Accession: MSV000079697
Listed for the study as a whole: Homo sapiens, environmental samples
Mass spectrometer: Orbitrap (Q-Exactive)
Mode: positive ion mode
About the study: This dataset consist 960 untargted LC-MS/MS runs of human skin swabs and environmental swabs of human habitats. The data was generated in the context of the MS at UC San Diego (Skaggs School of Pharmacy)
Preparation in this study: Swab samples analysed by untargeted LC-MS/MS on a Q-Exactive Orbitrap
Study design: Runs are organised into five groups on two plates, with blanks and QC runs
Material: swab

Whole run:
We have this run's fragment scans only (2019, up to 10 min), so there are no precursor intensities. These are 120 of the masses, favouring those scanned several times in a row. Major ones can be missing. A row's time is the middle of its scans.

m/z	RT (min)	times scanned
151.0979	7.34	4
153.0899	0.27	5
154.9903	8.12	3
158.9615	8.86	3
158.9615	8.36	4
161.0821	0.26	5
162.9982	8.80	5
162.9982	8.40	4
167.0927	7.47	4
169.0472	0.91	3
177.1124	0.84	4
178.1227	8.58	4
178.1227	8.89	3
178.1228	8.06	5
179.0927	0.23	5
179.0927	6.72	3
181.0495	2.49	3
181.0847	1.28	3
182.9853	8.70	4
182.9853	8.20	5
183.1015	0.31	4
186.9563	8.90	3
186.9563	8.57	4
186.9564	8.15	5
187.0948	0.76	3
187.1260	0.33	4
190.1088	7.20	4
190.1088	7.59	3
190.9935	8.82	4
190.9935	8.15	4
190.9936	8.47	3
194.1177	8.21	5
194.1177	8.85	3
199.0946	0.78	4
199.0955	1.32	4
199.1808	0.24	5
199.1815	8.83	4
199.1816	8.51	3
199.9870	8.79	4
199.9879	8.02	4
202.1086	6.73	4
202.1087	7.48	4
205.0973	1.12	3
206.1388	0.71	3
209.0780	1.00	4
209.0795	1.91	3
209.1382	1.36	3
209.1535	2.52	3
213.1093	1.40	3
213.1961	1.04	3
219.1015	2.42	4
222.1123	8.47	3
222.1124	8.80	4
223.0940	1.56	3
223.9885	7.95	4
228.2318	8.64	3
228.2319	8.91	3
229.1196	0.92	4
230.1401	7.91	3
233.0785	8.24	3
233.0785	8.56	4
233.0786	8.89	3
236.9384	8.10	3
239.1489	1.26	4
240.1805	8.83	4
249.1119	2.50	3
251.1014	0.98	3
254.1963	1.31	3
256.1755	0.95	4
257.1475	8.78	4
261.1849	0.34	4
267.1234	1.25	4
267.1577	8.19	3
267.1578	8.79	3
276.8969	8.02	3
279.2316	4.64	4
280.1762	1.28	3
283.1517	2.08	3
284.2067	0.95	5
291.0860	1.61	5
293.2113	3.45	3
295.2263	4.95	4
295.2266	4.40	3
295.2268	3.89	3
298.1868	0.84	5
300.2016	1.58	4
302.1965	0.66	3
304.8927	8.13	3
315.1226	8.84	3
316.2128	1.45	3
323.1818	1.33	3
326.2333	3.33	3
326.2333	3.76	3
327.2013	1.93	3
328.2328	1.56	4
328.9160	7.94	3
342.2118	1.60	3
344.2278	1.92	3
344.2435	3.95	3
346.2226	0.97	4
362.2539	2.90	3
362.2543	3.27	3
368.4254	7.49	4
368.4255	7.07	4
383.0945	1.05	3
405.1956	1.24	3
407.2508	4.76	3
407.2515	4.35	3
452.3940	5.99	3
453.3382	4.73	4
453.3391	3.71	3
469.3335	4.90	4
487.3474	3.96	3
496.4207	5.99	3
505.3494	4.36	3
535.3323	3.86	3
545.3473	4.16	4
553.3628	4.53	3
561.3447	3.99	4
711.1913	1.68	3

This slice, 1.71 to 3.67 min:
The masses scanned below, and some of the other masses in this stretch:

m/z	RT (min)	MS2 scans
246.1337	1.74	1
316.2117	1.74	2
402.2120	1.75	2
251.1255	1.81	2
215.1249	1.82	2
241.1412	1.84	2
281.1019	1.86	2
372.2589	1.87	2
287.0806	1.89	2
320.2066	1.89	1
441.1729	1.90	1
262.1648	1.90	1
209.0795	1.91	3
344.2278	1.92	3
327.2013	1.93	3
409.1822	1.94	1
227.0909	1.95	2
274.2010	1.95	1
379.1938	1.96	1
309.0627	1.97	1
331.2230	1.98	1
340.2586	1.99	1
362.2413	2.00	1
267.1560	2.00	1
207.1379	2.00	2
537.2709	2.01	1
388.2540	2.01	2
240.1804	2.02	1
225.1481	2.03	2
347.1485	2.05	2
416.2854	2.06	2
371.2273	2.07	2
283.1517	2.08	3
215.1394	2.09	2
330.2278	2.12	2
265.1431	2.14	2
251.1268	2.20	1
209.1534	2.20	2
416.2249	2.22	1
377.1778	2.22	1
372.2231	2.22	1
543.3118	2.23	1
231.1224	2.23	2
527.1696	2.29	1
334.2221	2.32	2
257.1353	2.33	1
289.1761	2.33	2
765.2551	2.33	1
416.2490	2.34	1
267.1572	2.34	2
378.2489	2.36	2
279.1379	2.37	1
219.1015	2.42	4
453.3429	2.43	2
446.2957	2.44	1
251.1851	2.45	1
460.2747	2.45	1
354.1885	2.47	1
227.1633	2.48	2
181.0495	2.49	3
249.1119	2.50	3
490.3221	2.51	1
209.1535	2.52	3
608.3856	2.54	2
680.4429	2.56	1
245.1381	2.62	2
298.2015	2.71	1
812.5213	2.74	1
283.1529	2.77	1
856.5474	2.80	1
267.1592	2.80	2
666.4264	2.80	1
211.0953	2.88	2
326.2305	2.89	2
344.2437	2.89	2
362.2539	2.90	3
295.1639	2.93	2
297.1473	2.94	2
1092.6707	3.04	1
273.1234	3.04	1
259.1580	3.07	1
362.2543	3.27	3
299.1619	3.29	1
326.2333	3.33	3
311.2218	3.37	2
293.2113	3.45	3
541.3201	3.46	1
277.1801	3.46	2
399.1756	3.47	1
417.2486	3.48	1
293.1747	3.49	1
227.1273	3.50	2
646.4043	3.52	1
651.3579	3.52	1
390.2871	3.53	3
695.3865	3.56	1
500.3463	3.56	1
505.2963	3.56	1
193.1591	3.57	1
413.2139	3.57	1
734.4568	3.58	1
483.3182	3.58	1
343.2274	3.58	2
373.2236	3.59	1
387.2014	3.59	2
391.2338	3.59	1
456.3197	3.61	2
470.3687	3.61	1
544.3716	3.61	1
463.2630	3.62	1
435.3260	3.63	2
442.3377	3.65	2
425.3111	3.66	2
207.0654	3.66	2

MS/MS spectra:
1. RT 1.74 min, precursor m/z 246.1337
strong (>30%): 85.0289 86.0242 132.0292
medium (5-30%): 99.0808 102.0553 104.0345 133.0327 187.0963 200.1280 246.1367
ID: C11H20NO5+; most likely C11H19NO5 as [M+H]+. No structure assigned.
Fragment ions: 246.1367 = precursor; 200.1280 = C10H18NO3+; 187.0963 = C9H15O4+; 132.0292 = C4H6NO4+; 104.0345 = C3H6NO3+; 102.0553 = C4H8NO2+; 99.0808 = C6H11O+; 86.0242 = C3H4NO2+; 85.0289 = C4H5O2+
Possible structures for C11H19NO5 [M+H]+ (probability): CCCCCC(=O)CC(NCC(=O)O)C(=O)O (in silico) 0.12; none of these 0.88

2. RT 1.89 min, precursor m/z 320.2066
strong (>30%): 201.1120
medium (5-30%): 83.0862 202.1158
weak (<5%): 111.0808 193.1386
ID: Best ion formula, uncertain: C15H30NO6+. This ion alone may not settle the call.
Fragment ions: 201.1120 = C10H17O4+; 111.0808 = C7H11O+; 83.0862 = C6H11+

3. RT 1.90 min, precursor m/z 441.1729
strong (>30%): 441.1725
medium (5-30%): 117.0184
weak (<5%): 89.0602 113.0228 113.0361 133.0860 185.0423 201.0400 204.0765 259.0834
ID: Best ion formula, uncertain: C19H30NaO10+.
Fragment ions: 441.1725 = precursor; 204.0765 = C10H13NaO3+•; 201.0400 = C8H9O6+; 185.0423 = C6H10NaO5+; 117.0184 = C4H5O4+; 113.0228 = C5H5O3+; 89.0602 = C4H9O2+
Possible structures for C19H30O10 [M+Na]+ (probability): COc1cc(CCCO)ccc1OC(CO)COC1OC(CO)C(O)C(O)C1O 0.07; CCC(O)c1ccc(OC(CO)COC2OC(CO)C(O)C(O)C2O)c(OC)c1 0.04; none of these 0.89

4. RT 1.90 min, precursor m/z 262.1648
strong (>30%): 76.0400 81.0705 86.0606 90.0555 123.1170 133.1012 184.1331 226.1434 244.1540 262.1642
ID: C12H24NO5+; most likely C12H23NO5 as [M+H]+. No structure assigned. A better scan would help confirm this.
Fragment ions: 262.1642 = precursor; 244.1540 = C12H22NO4+; 226.1434 = C12H20NO3+; 184.1331 = C10H18NO2+; 123.1170 = C9H15+; 90.0555 = C3H8NO2+; 86.0606 = C4H8NO+; 81.0705 = C6H9+; 76.0400 = C2H6NO2+

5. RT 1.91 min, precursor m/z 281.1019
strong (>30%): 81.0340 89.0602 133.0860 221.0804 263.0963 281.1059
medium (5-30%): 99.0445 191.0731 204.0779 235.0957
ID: C14H17O6+; most likely C14H16O6 as [M+H]+. No structure assigned.
Fragment ions: 221.0804 = C12H13O4+; 204.0779 = C12H12O3+•; 99.0445 = C5H7O2+; 89.0602 = C4H9O2+; 81.0340 = C5H5O+

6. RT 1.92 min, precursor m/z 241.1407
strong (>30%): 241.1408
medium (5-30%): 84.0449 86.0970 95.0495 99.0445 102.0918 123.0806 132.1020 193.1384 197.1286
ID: Precursor loses CH4S to 193.1384. Fragments with one fitting formula: 132.1020 C6H14NO2+, 102.0918 C5H12NO+.

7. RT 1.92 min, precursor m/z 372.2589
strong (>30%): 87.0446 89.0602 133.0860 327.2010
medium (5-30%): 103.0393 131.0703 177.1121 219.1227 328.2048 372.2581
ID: C16H38NO8+; most likely C16H34O8 as [M+NH4]+. No structure assigned. Likely class: Organooxygen compounds.
Fragment ions: 372.2581 = precursor; 327.2010 = C14H31O8+; 177.1121 = C8H17O4+; 131.0703 = C6H11O3+; 103.0393 = C4H7O3+; 89.0602 = C4H9O2+; 87.0446 = C4H7O2+

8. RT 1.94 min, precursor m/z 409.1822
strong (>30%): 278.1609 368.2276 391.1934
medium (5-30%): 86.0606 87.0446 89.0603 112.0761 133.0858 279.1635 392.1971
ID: Fragments with one fitting formula: 112.0761 C6H10NO+, 89.0603 C4H9O2+, 87.0446 C4H7O2+, 86.0606 C4H8NO+. Possible markers: 89.0603 (polyethylene glycol unit).

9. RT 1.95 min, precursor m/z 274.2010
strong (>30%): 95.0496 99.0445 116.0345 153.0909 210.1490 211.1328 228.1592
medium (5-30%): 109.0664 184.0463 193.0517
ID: Best ion formula, uncertain: C14H28NO4+. A better scan would help confirm this.

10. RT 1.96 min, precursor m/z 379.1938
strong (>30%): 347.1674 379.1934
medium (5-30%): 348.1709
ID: Best ion formula, uncertain: C22H24FN4O+.
Fragment ions: 379.1934 = precursor; 347.1674 = C21H20FN4+

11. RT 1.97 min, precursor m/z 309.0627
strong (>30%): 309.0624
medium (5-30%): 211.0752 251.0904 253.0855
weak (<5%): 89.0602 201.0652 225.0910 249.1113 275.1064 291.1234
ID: Best ion formula, uncertain: C9H20NaO6P2+. This ion alone may not settle the call.

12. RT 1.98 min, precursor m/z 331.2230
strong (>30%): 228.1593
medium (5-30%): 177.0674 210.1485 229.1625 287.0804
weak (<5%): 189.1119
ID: Ranked ion formulas (unconfirmed): C16H31N2O5+ 0.18.

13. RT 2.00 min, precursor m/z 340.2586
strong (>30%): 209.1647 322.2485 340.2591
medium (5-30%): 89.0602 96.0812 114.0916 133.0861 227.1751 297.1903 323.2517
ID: Likely O=C1CCCCCNC(=O)CCCCCNC(=O)CCCCCN1 (C18H33N3O3, [M+H]+).
Fragment ions: 340.2591 = precursor; 322.2485 = C18H32N3O2+; 227.1751 = C12H23N2O2+; 209.1647 = C12H21N2O+; 114.0916 = C6H12NO+; 96.0812 = C6H10N+
Possible structures for C18H33N3O3 [M+H]+ (probability): O=C1CCCCCNC(=O)CCCCCNC(=O)CCCCCN1 0.70; none of these 0.30

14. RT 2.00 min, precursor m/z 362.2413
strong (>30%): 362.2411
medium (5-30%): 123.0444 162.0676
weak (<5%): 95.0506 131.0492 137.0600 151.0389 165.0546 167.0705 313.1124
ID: Comes out with scan 13, and together they fit one molecule, C18H33N3O3, as [M+H]+ there and [M+Na]+ here. That would make the ion C18H33N3NaO3+.
Fragment ions: 362.2411 = precursor; 167.0705 = C9H11O3+; 165.0546 = C9H9O3+; 162.0676 = C10H10O2+•; 151.0389 = C8H7O3+; 137.0600 = C8H9O2+; 131.0492 = C9H7O+; 123.0444 = C7H7O2+

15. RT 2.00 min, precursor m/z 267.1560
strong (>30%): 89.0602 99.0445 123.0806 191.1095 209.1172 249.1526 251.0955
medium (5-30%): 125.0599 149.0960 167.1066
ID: Best ion formula, uncertain: C13H24NaO4+. The call may need more than this one scan.
Fragment ions: 167.1066 = C10H15O2+; 149.0960 = C10H13O+; 125.0599 = C7H9O2+; 123.0806 = C8H11O+; 99.0445 = C5H7O2+; 89.0602 = C4H9O2+

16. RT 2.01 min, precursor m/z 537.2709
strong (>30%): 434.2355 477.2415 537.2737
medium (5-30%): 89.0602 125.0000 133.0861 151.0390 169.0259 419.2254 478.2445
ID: Fragments with one fitting formula: 89.0602 C4H9O2+. Possible markers: 89.0602 (polyethylene glycol unit).

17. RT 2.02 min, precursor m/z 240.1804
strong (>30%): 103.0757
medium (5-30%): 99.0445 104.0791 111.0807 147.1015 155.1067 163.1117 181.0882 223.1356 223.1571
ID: Likely Tetraglyme, COCCOCCOCCOCCOC (C10H22O5, [M+NH4]+).
Fragment ions: 155.1067 = C9H15O2+; 147.1015 = C7H15O3+ (piece *CCOCCOCCOC); 111.0807 = C7H11O+; 103.0757 = C5H11O2+ (piece *CCOCCOC); 99.0445 = C5H7O2+
Possible structures for C10H22O5 [M+NH4]+ (probability): Tetraglyme, COCCOCCOCCOCCOC 0.86; none of these 0.14

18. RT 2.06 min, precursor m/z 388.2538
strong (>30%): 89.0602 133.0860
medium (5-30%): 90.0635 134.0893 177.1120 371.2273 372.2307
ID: [M+NH4]+ of C16H34O9: Octaethylene glycol, OCCOCCOCCOCCOCCOCCOCCOCCO.
Fragment ions: 371.2273 = C16H35O9+; 177.1120 = C8H17O4+ (piece *CCOCCOCCOCCO); 89.0602 = C4H9O2+ (piece *CCOCCO)
Possible structures for C16H34O9 [M+NH4]+ (probability): Octaethylene glycol, OCCOCCOCCOCCOCCOCCOCCOCCO 0.91; none of these 0.09

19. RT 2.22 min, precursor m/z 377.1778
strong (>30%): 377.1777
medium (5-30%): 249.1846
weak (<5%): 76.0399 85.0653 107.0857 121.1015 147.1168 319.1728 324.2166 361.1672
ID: Ion formula C15H30NaO9+; adduct and structure open. This ion alone may not settle the call.

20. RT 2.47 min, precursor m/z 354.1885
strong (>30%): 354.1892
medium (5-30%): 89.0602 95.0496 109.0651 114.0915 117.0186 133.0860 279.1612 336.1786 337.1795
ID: C16H29NNaO6+; most likely C16H29NO6 as [M+Na]+. No structure assigned. A better scan would help confirm this.
Fragment ions: 354.1892 = precursor; 336.1786 = C16H27NNaO5+; 117.0186 = C4H5O4+; 114.0915 = C6H12NO+; 109.0651 = C7H9O+; 95.0496 = C6H7O+; 89.0602 = C4H9O2+

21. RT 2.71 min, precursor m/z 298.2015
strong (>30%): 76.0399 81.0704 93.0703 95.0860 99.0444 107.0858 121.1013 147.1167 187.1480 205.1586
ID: Tentatively the lipid FA 14:2;O amide of glycine (C16H27NO4, [M+H]+).
Fragment ions: 205.1586 = C14H21O+; 187.1480 = C14H19+; 147.1167 = C11H15+; 121.1013 = C9H13+; 107.0858 = C8H11+; 99.0444 = C5H7O2+; 95.0860 = C7H11+; 93.0703 = C7H9+; 81.0704 = C6H9+; 76.0399 = C2H6NO2+

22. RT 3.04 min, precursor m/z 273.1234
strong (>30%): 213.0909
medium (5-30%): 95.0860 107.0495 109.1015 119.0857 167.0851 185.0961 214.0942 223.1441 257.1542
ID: Best ion formula, uncertain: C15H17N2O3+.
Fragment ions: 213.0909 = C14H13O2+; 185.0961 = C13H13O+; 167.0851 = C13H11+; 119.0857 = C9H11+; 109.1015 = C8H13+; 107.0495 = C7H7O+; 95.0860 = C7H11+

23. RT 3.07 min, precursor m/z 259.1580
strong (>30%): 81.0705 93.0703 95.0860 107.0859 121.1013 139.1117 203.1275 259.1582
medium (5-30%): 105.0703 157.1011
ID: Fragments with one fitting formula: 139.1117 C9H15O+, 121.1013 C9H13+, 107.0859 C8H11+, 95.0860 C7H11+, 93.0703 C7H9+, 81.0705 C6H9+.

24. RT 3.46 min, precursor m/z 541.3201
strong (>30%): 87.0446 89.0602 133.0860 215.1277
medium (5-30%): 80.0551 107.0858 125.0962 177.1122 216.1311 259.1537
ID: C25H49O12+; most likely C25H48O12 as [M+H]+. No structure assigned.
Fragment ions: 259.1537 = C13H23O5+; 215.1277 = C11H19O4+; 177.1122 = C8H17O4+; 125.0962 = C8H13O+; 107.0858 = C8H11+; 89.0602 = C4H9O2+; 87.0446 = C4H7O2+
Possible structures for C25H48O12 [M+H]+ (probability): O=C(CCCCCCCC(=O)OCCOCCOCCOCCO)OCCOCCOCCOCCO (in silico) 0.09; O=C(O)CCCCCCCC(=O)OCCOCCOCCOCCOCCOCCOCCOCCO (in silico) 0.07; none of these 0.84

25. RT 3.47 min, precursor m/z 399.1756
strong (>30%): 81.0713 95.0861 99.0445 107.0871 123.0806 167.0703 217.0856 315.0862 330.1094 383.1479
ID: Ranked ion formulas (unconfirmed): C18H27N2O8+ 0.15. Fragments with one fitting formula: 123.0806 C8H11O+, 99.0445 C5H7O2+, 95.0861 C7H11+.

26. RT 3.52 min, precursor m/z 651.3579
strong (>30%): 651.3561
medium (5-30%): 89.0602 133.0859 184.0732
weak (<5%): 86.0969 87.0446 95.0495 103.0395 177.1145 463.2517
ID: Fragments with one fitting formula: 103.0395 C4H7O3+, 95.0495 C6H7O+, 89.0602 C4H9O2+, 87.0446 C4H7O2+, 86.0969 C5H12N+. Possible markers: 89.0602 (polyethylene glycol unit).

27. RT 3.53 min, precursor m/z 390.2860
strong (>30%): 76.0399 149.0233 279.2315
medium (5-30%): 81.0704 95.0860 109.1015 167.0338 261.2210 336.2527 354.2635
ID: C20H40NO6+; most likely C20H39NO6 as [M+H]+. No structure assigned. A better scan would help confirm this.
Fragment ions: 354.2635 = C20H36NO4+; 336.2527 = C20H34NO3+; 279.2315 = C18H31O2+; 261.2210 = C18H29O+; 167.0338 = C8H7O4+; 149.0233 = C8H5O3+; 109.1015 = C8H13+; 95.0860 = C7H11+; 81.0704 = C6H9+; 76.0399 = C2H6NO2+
Possible structures for C20H39NO6 [M+H]+ (probability): O=C(O)CNC(=O)CCCCCCCC(O)C(O)CCCCCCCCO (in silico) 0.10; none of these 0.90

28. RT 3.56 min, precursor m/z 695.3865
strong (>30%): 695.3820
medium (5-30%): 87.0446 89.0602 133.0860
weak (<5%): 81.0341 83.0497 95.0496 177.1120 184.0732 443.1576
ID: Fragments with one fitting formula: 95.0496 C6H7O+, 89.0602 C4H9O2+, 87.0446 C4H7O2+, 83.0497 C5H7O+, 81.0341 C5H5O+. Possible markers: 89.0602 (polyethylene glycol unit).

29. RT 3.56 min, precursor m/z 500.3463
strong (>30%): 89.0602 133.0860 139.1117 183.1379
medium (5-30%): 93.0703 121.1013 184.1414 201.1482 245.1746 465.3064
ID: Fragments with one fitting formula: 121.1013 C9H13+, 93.0703 C7H9+, 89.0602 C4H9O2+. Possible markers: 89.0602 (polyethylene glycol unit).

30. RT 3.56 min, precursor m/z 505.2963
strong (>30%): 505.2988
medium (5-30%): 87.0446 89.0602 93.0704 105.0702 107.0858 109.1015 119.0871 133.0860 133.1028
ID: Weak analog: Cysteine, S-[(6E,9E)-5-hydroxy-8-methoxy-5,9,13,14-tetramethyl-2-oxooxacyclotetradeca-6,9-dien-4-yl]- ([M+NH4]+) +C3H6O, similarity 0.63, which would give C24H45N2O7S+. Fragments with one fitting formula: 109.1015 C8H13+, 107.0858 C8H11+, 105.0702 C8H9+, 93.0704 C7H9+, 89.0602 C4H9O2+, 87.0446 C4H7O2+. Possible markers: 89.0602 (polyethylene glycol unit).

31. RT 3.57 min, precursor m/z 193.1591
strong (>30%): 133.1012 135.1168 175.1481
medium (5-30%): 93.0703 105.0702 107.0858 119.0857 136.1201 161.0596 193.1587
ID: C13H21O+; most likely C13H20O as [M+H]+. No structure assigned.
Fragment ions: 193.1587 = precursor; 175.1481 = C13H19+; 135.1168 = C10H15+; 119.0857 = C9H11+; 107.0858 = C8H11+; 105.0702 = C8H9+; 93.0703 = C7H9+
Possible structures for C13H20O [M+H]+ (probability): Ionone, CC(=O)C=CC1C(C)=CCCC1(C)C 0.10; 1-(3-methyl-6-prop-1-en-2-ylcyclohex-2-en-1-yl)propan-2-one, C=C(C)C1CCC(C)=CC1CC(C)=O 0.05; pseudoionone, CC(=O)C=CC=C(C)CCC=C(C)C 0.04; none of these 0.81

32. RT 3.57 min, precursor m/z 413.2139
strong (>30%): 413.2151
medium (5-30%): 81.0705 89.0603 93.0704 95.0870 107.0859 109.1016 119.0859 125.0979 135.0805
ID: C19H34NaO8+; most likely C19H34O8 as [M+Na]+. No structure assigned. This ion alone may not settle the call.
Fragment ions: 413.2151 = precursor; 135.0805 = C9H11O+; 119.0859 = C9H11+; 109.1016 = C8H13+; 107.0859 = C8H11+; 93.0704 = C7H9+; 89.0603 = C4H9O2+; 81.0705 = C6H9+

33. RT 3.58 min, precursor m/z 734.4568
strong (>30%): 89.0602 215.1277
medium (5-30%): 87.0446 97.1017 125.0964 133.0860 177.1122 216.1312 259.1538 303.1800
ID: Fragments with one fitting formula: 125.0964 C8H13O+, 97.1017 C7H13+, 89.0602 C4H9O2+, 87.0446 C4H7O2+. Possible markers: 89.0602 (polyethylene glycol unit).

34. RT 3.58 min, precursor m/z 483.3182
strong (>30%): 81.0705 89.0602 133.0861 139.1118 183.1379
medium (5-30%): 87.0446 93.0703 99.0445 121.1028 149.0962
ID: Fragments with one fitting formula: 149.0962 C10H13O+, 139.1118 C9H15O+, 99.0445 C5H7O2+, 93.0703 C7H9+, 89.0602 C4H9O2+, 87.0446 C4H7O2+, 81.0705 C6H9+. Possible markers: 89.0602 (polyethylene glycol unit).

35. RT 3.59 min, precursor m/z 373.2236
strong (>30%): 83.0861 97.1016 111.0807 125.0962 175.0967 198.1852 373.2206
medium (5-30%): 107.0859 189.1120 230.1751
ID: Ranked ion formulas (unconfirmed): C20H29N4O3+ 0.16. Fragments with one fitting formula: 125.0962 C8H13O+, 111.0807 C7H11O+, 107.0859 C8H11+, 97.1016 C7H13+, 83.0861 C6H11+.

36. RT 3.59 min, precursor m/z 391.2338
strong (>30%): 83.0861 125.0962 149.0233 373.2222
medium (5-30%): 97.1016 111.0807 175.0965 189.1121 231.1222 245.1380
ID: Best ion formula, uncertain: C19H35O8+.
Fragment ions: 373.2222 = C19H33O7+; 245.1380 = C12H21O5+; 231.1222 = C11H19O5+; 189.1121 = C9H17O4+; 175.0965 = C8H15O4+; 149.0233 = C8H5O3+; 125.0962 = C8H13O+; 111.0807 = C7H11O+; 97.1016 = C7H13+; 83.0861 = C6H11+

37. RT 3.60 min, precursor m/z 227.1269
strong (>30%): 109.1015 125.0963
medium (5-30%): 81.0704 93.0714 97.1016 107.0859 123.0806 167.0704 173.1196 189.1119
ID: Ranked ion formulas (unconfirmed): C12H19O4+ 0.29. Precursor loses C6H10O4 to 81.0704. Fragments with one fitting formula: 125.0963 C8H13O+, 123.0806 C8H11O+, 109.1015 C8H13+, 107.0859 C8H11+, 97.1016 C7H13+, 81.0704 C6H9+.

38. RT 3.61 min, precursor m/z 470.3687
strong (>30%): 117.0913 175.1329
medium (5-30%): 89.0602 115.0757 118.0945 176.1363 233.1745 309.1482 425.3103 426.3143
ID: C23H52NO8+; most likely C23H48O8 as [M+NH4]+. No structure assigned.
Fragment ions: 425.3103 = C21H45O8+; 233.1745 = C12H25O4+; 175.1329 = C9H19O3+; 117.0913 = C6H13O2+; 115.0757 = C6H11O2+; 89.0602 = C4H9O2+
Possible structures for C23H48O8 [M+NH4]+ (probability): CCOCC(C)OCC(C)OCC(C)OCC(C)OCC(C)OCC(C)OCC(C)O 0.37; CCOC(C)COC(C)COC(C)COC(C)COC(C)COC(C)COC(C)CO 0.09; none of these 0.54

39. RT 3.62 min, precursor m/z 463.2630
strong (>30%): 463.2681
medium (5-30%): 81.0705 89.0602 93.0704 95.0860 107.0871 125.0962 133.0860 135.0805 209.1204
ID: Fragments with one fitting formula: 135.0805 C9H11O+, 125.0962 C8H13O+, 95.0860 C7H11+, 93.0704 C7H9+, 89.0602 C4H9O2+, 81.0705 C6H9+. Possible markers: 89.0602 (polyethylene glycol unit).

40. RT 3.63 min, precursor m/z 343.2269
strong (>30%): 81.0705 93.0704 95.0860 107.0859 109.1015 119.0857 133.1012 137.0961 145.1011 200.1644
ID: Best ion formula, uncertain: C22H31O3+.
Fragment ions: 145.1011 = C11H13+; 137.0961 = C9H13O+; 119.0857 = C9H11+; 109.1015 = C8H13+; 107.0859 = C8H11+; 95.0860 = C7H11+; 93.0704 = C7H9+; 81.0705 = C6H9+

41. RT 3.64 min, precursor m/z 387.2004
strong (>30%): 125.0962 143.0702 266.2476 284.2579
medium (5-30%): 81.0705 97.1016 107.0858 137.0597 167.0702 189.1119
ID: Best ion formula, uncertain: C19H31O8+. A better scan would help confirm this.
Fragment ions: 189.1119 = C9H17O4+; 167.0702 = C9H11O3+; 143.0702 = C7H11O3+; 137.0597 = C8H9O2+; 125.0962 = C8H13O+; 107.0858 = C8H11+; 97.1016 = C7H13+; 81.0705 = C6H9+

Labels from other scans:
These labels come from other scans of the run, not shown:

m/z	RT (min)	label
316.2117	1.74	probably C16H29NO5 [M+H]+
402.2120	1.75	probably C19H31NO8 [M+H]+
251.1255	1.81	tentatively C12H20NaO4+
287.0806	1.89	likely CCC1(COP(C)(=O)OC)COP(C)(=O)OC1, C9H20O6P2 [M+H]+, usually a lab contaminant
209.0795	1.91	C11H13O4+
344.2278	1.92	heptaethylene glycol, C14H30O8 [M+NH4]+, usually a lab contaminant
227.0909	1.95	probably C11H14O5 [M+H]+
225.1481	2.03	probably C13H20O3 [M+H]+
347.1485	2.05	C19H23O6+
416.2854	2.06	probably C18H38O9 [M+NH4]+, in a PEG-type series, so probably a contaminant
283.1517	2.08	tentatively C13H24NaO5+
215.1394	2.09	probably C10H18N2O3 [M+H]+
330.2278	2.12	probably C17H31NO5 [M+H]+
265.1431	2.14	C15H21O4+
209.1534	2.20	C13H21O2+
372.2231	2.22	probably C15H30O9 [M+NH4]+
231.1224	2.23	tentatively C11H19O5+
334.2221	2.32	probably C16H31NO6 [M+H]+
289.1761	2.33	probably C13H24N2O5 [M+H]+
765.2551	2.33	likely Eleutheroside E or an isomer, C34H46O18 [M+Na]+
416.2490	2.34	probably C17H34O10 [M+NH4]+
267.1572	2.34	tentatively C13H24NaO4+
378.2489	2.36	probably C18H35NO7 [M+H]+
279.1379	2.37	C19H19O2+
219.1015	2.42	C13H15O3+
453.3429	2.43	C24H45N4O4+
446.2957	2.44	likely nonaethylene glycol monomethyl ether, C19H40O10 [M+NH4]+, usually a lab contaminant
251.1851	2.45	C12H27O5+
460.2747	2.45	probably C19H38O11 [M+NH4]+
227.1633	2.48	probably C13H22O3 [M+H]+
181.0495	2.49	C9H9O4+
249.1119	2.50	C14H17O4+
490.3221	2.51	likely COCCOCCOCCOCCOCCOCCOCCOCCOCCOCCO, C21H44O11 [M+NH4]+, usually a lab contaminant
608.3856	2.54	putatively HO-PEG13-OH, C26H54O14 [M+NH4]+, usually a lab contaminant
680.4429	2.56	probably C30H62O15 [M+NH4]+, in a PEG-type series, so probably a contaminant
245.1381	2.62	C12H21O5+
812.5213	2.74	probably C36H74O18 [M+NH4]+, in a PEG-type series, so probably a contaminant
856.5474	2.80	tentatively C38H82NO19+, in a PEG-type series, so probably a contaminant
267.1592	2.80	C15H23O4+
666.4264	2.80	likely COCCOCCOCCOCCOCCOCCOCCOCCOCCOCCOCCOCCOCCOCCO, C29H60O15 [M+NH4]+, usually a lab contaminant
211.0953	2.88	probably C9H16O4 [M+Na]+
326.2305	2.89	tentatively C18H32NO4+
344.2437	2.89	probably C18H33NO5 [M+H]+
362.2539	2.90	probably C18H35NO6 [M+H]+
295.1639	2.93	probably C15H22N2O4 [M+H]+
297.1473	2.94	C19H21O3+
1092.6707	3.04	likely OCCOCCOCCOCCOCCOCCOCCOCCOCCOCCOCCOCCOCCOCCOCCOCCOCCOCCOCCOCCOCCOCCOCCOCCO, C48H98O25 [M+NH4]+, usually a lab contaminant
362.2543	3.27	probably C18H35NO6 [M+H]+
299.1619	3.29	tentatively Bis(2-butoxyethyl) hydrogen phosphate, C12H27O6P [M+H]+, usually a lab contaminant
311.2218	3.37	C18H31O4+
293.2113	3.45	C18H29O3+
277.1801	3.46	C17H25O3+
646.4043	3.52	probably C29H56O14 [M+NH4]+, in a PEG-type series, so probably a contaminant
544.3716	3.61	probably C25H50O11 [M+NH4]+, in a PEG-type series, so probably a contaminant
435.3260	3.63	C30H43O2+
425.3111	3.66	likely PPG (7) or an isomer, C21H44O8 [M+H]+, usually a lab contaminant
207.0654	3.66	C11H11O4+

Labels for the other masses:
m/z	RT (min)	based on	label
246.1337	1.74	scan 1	probably C11H19NO5 [M+H]+
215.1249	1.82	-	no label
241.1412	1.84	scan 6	no label
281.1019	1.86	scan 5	probably C14H16O6 [M+H]+
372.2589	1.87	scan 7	probably C16H34O8 [M+NH4]+, in a PEG-type series, so probably a contaminant
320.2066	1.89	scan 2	tentatively C15H30NO6+
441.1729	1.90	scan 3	tentatively C19H30NaO10+
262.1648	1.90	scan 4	probably C12H23NO5 [M+H]+
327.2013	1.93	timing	probably [M+H]+ of the molecule that gives 344.2278 (heptaethylene glycol), usually a lab contaminant
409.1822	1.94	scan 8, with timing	probably [M+K]+ of the molecule that gives 388.2540 (Octaethylene glycol), usually a lab contaminant
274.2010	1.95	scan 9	tentatively C14H28NO4+
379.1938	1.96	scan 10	tentatively C22H24FN4O+
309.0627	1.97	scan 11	tentatively C9H20NaO6P2+
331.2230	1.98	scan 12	no label
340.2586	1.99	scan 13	likely O=C1CCCCCNC(=O)CCCCCNC(=O)CCCCCN1, C18H33N3O3 [M+H]+, usually a lab contaminant
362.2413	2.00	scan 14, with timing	probably [M+Na]+ of the molecule that gives 340.2586 (likely O=C1CCCCCNC(=O)CCCCCNC(=O)CCCCCN1), usually a lab contaminant
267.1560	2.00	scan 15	tentatively C13H24NaO4+
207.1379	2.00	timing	probably [M+H-H2O]+ of the molecule that gives 225.1481 (C13H20O3)
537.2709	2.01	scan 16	no label
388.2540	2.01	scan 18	Octaethylene glycol, C16H34O9 [M+NH4]+, usually a lab contaminant
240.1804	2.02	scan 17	likely Tetraglyme, C10H22O5 [M+NH4]+, usually a lab contaminant
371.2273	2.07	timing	probably [M+H]+ of the molecule that gives 388.2540 (Octaethylene glycol), usually a lab contaminant
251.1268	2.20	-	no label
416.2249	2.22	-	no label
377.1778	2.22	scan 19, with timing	probably [M+Na]+ of the molecule that gives 372.2231 (C15H30O9)
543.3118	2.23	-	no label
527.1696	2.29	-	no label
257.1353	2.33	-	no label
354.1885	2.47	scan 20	probably C16H29NO6 [M+Na]+
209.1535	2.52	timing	probably [M+H-H2O]+ of the molecule that gives 227.1633 (C13H22O3)
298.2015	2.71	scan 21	tentatively FA 14:2;O amide of glycine, C16H27NO4 [M+H]+
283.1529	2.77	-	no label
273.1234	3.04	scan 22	tentatively C15H17N2O3+
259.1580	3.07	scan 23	no label
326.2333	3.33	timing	probably [M+H-2H2O]+ of the molecule that gives 362.2543 (C18H35NO6)
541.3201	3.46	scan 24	probably C25H48O12 [M+H]+
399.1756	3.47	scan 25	no label
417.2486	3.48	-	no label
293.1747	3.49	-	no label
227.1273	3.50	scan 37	no label
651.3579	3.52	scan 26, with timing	probably [M+Na]+ of the molecule that gives 646.4043 (C29H56O14), in a PEG-type series, so probably a contaminant
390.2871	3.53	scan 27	probably C20H39NO6 [M+H]+
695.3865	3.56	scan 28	no label
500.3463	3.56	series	probably a PEG-type polymer or detergent, one of a series with steps of C2H4O
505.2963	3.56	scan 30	no label
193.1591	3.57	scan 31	probably C13H20O [M+H]+
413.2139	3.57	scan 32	probably C19H34O8 [M+Na]+
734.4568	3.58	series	probably a PEG-type polymer or detergent, one of a series with steps of C2H4O
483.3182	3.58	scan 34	no label
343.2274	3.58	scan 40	tentatively C22H31O3+
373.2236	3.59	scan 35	no label
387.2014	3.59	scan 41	tentatively C19H31O8+
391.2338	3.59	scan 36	tentatively C19H35O8+
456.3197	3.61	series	probably a PEG-type polymer or detergent, one of a series with steps of C2H4O
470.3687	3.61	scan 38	probably C23H48O8 [M+NH4]+
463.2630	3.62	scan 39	no label
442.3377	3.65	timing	probably [M+NH4]+ of the molecule that gives 425.3111 (likely PPG (7) or an isomer), usually a lab contaminant

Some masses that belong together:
- At 1.92 min, 2 masses probably come from one molecule, heptaethylene glycol (C14H30O8), usually a lab contaminant: 344.2278 [M+NH4]+ and 327.2013 [M+H]+.
- At 1.99 min, 2 masses probably come from one molecule, likely O=C1CCCCCNC(=O)CCCCCNC(=O)CCCCCN1 (C18H33N3O3), usually a lab contaminant: 340.2586 [M+H]+ and 362.2413 [M+Na]+.
- At 2.01 min, 3 masses probably come from one molecule, Octaethylene glycol (C16H34O9), usually a lab contaminant: 388.2540 [M+NH4]+, 371.2273 [M+H]+ and 409.1822 [M+K]+.
- At 2.03 min, 2 masses probably come from one molecule, C13H20O3: 225.1481 [M+H]+ and 207.1379 [M+H-H2O]+.
- At 2.22 min, 2 masses probably come from one molecule, C15H30O9: 372.2231 [M+NH4]+ and 377.1778 [M+Na]+.
- At 2.48 min, 2 masses probably come from one molecule, C13H22O3: 227.1633 [M+H]+ and 209.1535 [M+H-H2O]+.
- At 3.27 min, 2 masses probably come from one molecule, C18H35NO6: 362.2543 [M+H]+ and 326.2333 [M+H-2H2O]+.
- At 3.52 min, 2 masses probably come from one molecule, C29H56O14, in a PEG-type series, so probably a contaminant: 646.4043 [M+NH4]+ and 651.3579 [M+Na]+.
- At 3.66 min, 2 masses probably come from one molecule, likely PPG (7) or an isomer (C21H44O8), usually a lab contaminant: 425.3111 [M+H]+ and 442.3377 [M+NH4]+.